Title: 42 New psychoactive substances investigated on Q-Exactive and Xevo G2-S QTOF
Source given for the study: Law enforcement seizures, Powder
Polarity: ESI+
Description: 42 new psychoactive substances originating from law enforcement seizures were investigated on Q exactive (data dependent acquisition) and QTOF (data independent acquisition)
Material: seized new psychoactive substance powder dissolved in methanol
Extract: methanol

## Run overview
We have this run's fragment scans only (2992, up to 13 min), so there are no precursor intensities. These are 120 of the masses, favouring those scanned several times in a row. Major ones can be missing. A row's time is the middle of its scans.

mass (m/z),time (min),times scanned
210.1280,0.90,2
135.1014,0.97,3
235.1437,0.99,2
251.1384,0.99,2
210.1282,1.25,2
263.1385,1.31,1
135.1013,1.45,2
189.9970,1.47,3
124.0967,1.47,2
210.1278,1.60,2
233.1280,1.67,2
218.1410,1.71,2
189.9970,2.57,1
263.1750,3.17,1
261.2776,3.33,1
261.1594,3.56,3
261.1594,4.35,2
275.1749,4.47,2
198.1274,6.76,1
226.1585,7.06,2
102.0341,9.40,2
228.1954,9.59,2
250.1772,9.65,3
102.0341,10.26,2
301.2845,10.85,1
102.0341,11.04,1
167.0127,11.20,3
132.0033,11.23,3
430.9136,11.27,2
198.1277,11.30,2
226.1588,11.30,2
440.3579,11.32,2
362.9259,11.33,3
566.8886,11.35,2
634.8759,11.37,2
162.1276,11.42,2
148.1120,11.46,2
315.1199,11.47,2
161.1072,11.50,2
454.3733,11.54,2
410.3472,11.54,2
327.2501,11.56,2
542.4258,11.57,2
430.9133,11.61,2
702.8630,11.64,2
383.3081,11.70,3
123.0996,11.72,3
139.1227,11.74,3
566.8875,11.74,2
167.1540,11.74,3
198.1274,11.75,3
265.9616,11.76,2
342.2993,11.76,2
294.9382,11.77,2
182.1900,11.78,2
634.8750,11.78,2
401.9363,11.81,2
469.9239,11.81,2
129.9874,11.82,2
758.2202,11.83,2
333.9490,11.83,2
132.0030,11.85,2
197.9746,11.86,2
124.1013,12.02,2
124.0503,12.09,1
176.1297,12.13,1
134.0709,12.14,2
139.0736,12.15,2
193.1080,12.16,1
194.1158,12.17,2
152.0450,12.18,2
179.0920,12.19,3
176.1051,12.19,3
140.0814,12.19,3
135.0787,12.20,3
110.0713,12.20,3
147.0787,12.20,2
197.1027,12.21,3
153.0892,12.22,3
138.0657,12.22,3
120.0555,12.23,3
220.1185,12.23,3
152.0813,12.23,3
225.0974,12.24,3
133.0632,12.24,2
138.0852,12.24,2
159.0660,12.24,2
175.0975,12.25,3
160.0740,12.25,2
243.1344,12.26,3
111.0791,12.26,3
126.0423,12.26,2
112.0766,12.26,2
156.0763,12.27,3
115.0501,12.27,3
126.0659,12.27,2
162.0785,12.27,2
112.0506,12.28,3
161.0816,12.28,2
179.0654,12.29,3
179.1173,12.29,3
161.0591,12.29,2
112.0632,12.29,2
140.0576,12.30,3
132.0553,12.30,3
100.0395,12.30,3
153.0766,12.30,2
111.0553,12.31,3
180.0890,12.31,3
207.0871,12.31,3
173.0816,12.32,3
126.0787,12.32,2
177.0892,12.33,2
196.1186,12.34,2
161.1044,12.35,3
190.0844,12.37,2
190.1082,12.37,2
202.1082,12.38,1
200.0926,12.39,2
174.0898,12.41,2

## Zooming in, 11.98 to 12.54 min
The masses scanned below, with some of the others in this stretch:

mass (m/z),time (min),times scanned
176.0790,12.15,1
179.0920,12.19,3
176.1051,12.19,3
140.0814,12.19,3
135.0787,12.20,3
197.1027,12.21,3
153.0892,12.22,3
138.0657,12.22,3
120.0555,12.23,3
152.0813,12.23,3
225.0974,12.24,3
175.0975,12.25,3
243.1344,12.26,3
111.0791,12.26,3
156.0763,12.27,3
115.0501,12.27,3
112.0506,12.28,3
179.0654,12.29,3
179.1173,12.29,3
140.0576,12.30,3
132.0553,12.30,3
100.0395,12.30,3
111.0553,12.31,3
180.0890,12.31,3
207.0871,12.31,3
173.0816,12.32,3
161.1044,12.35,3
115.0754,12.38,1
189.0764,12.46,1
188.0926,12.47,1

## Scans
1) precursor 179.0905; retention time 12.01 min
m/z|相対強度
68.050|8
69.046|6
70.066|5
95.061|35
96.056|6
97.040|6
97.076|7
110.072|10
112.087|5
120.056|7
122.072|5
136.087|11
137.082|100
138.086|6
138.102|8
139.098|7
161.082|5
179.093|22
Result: C8H11N4O+; most likely C8H10N4O as [M+H]+. No structure assigned.
Peak formulas, by exact mass: 179.093 C8H11N4O+ (precursor) | 161.082 C8H9N4+ loss of H2O | 137.082 C6H9N4+ loss of C2H2O | 136.087 C7H10N3+ loss of HNCO | 122.072 C6H8N3+ loss of C2H3NO | 120.056 C6H6N3+ loss of C2H5NO | 112.087 C5H10N3+ loss of C3HNO | 110.072 C5H8N3+ loss of C3H3NO | 97.076 C5H9N2+ loss of C3H2N2O | 97.040 C4H5N2O+ loss of C4H6N2 | 96.056 C4H6N3+ loss of C4H5NO | 95.061 C5H7N2+ loss of C3H4N2O | 70.066 C4H8N+ | 69.046 C3H5N2+ | 68.050 C4H6N+

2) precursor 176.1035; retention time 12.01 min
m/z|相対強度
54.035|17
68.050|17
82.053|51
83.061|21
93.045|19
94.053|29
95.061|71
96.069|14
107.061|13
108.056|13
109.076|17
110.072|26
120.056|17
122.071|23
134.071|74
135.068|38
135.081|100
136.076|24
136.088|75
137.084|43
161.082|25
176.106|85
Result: Ion formula probably C9H15NNaO+. Another ion of the same compound would help confirm this.
Peak formulas, by exact mass: 176.106 C9H15NNaO+ (precursor) | 135.081 C9H11O+ | 68.050 C4H6N+ | 54.035 C3H4N+

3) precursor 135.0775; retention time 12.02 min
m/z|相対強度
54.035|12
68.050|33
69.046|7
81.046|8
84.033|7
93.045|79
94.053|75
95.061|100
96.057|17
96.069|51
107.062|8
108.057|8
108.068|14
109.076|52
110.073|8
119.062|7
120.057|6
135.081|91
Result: By mass alone: 69.046 C3H5N2+, 68.050 C4H6N+. No confident formula. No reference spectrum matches.

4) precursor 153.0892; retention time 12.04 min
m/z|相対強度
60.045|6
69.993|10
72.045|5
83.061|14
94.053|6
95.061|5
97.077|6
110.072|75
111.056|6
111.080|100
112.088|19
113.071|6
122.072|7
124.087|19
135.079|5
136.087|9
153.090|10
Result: Precursor loses C2H2O to 111.080. By mass alone: 113.071 C5H9N2O+, 111.056 C5H7N2O+, 97.077 C5H9N2+, 83.061 C4H7N2+, 60.045 C2H6NO+. No confident formula. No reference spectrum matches.

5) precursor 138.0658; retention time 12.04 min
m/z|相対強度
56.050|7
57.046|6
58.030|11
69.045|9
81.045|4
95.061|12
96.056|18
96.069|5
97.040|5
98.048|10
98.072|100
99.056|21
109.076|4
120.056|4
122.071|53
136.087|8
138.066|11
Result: Ion formula probably C6H8N3O+.
Peak formulas, by exact mass: 138.066 C6H8N3O+ (precursor) | 120.056 C6H6N3+ loss of H2O | 99.056 C4H7N2O+ loss of C2HN | 97.040 C4H5N2O+ loss of C2H3N | 96.056 C4H6N3+ loss of C2H2O | 95.061 C5H7N2+ loss of HNCO | 81.045 C4H5N2+ loss of C2H3NO | 69.045 C3H5N2+ loss of C3H3NO | 58.030 C2H4NO+ loss of C4H4N2 | 57.046 C2H5N2+ loss of C4H3NO | 56.050 C3H6N+ loss of C3H2N2O

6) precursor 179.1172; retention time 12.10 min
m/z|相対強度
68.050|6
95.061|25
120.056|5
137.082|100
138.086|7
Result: Ion formula probably C10H15N2O+. Another ion of the same compound would help confirm this.

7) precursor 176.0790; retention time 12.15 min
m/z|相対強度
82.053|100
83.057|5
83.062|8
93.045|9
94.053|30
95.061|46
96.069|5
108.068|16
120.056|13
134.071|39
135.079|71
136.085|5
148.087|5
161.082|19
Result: By mass alone: 95.061 C5H7N2+, 83.062 C4H7N2+. No confident formula. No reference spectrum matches.

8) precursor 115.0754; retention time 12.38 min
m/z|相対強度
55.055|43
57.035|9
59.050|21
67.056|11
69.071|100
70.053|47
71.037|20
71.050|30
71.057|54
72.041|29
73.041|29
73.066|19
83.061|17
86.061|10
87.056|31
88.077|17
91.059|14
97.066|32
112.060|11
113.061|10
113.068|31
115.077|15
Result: C6H11O2+; most likely C6H10O2 as [M+H]+. No structure assigned.

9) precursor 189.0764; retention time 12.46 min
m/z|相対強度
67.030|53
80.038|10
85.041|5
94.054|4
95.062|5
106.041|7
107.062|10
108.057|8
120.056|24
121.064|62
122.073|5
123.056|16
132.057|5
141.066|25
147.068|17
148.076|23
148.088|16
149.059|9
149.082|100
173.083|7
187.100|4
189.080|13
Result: Ion formula probably C9H9N4O+.
Peak formulas, by exact mass: 189.080 C9H9N4O+ (precursor) | 132.057 C7H6N3+ loss of C2H3NO | 123.056 C6H7N2O+ loss of C3H2N2 | 122.073 C6H8N3+ loss of C3HNO | 120.056 C6H6N3+ loss of C3H3NO | 107.062 C6H7N2+ loss of C3H2N2O | 106.041 C5H4N3+ loss of C4H5NO | 95.062 C5H7N2+ loss of C4H2N2O | 85.041 C3H5N2O+ | 67.030 C3H3N2+

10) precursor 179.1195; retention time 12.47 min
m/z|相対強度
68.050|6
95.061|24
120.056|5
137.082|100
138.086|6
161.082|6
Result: By mass alone: 95.061 C5H7N2+, 68.050 C4H6N+. No confident formula. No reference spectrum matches.

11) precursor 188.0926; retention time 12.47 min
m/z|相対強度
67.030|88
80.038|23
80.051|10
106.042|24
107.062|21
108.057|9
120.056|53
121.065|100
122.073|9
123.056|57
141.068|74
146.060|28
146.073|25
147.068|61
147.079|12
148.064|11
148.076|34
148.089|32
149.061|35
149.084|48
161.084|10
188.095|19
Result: Ion formula probably C9H10N5+.
Peak formulas, by exact mass: 188.095 C9H10N5+ (precursor) | 149.084 C7H9N4+ loss of C2HN | 148.089 C8H10N3+ loss of CN2 | 147.068 C7H7N4+ loss of C2H3N | 146.073 C8H8N3+ loss of CH2N2 | 122.073 C6H8N3+ loss of C3H2N2 | 120.056 C6H6N3+ loss of C3H4N2 | 108.057 C5H6N3+ loss of C4H4N2 | 107.062 C6H7N2+ loss of C3H3N3 | 106.042 C5H4N3+ loss of C4H6N2 | 80.051 C5H6N+ | 67.030 C3H3N2+

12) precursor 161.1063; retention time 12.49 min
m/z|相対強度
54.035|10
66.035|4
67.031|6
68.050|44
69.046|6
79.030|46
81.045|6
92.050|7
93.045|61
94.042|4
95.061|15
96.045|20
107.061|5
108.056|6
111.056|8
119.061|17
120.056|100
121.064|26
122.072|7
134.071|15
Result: Precursor loses C3H6 to 119.061, C5H8 to 93.045. By mass alone: 95.061 C5H7N2+, 92.050 C6H6N+, 81.045 C4H5N2+, 69.046 C3H5N2+, 68.050 C4H6N+, 67.031 C3H3N2+, 54.035 C3H4N+. No confident formula. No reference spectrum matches.

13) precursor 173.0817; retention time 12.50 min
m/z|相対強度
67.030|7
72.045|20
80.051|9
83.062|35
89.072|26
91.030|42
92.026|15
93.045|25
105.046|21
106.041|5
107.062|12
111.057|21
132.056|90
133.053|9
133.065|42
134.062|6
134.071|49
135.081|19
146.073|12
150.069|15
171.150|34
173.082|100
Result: Ion formula probably C9H9N4+. Another ion of the same compound would help confirm this.
Peak formulas, by exact mass: 173.082 C9H9N4+ (precursor) | 146.073 C8H8N3+ loss of HCN | 134.071 C7H8N3+ loss of C2HN | 132.056 C7H6N3+ loss of C2H3N | 107.062 C6H7N2+ loss of C3H2N2 | 106.041 C5H4N3+ loss of C4H5N | 105.046 C6H5N2+ loss of C3H4N2 | 93.045 C5H5N2+ loss of C4H4N2 | 92.026 C4H2N3+ loss of C5H7N | 91.030 C5H3N2+ loss of C4H6N2 | 80.051 C5H6N+ loss of C4H3N3 | 67.030 C3H3N2+

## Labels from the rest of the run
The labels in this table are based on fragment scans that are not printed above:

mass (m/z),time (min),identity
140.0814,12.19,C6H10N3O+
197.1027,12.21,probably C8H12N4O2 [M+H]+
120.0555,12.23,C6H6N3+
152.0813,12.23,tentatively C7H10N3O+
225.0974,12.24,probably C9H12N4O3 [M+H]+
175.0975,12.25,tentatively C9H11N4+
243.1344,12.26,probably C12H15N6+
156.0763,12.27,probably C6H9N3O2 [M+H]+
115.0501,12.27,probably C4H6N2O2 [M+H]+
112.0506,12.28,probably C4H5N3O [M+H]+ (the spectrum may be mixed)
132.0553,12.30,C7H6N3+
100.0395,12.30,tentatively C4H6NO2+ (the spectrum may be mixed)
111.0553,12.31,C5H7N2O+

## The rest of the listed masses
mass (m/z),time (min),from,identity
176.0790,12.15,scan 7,unlabelled
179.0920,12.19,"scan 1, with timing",probably [M+H-H2O]+ of the molecule that gives 197.1027 (C8H12N4O2)
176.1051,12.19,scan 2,tentatively C9H15NNaO+
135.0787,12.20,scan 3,unlabelled
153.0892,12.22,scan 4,unlabelled
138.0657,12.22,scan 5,tentatively C6H8N3O+
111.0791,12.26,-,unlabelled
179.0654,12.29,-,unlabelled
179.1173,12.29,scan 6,tentatively C10H15N2O+
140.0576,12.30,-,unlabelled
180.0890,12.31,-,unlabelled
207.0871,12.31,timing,probably [M+H-H2O]+ of the molecule that gives 225.0974 (C9H12N4O3)
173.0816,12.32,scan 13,tentatively C9H9N4+
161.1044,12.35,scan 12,unlabelled
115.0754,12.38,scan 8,probably C6H10O2 [M+H]+
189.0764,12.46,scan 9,tentatively C9H9N4O+
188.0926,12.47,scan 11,tentatively C9H10N5+

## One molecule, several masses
- At 12.21 min, 2 masses probably come from one molecule, C8H12N4O2: 197.1027 [M+H]+ and 179.0920 [M+H-H2O]+.
- At 12.24 min, 2 masses probably come from one molecule, C9H12N4O3: 225.0974 [M+H]+ and 207.0871 [M+H-H2O]+.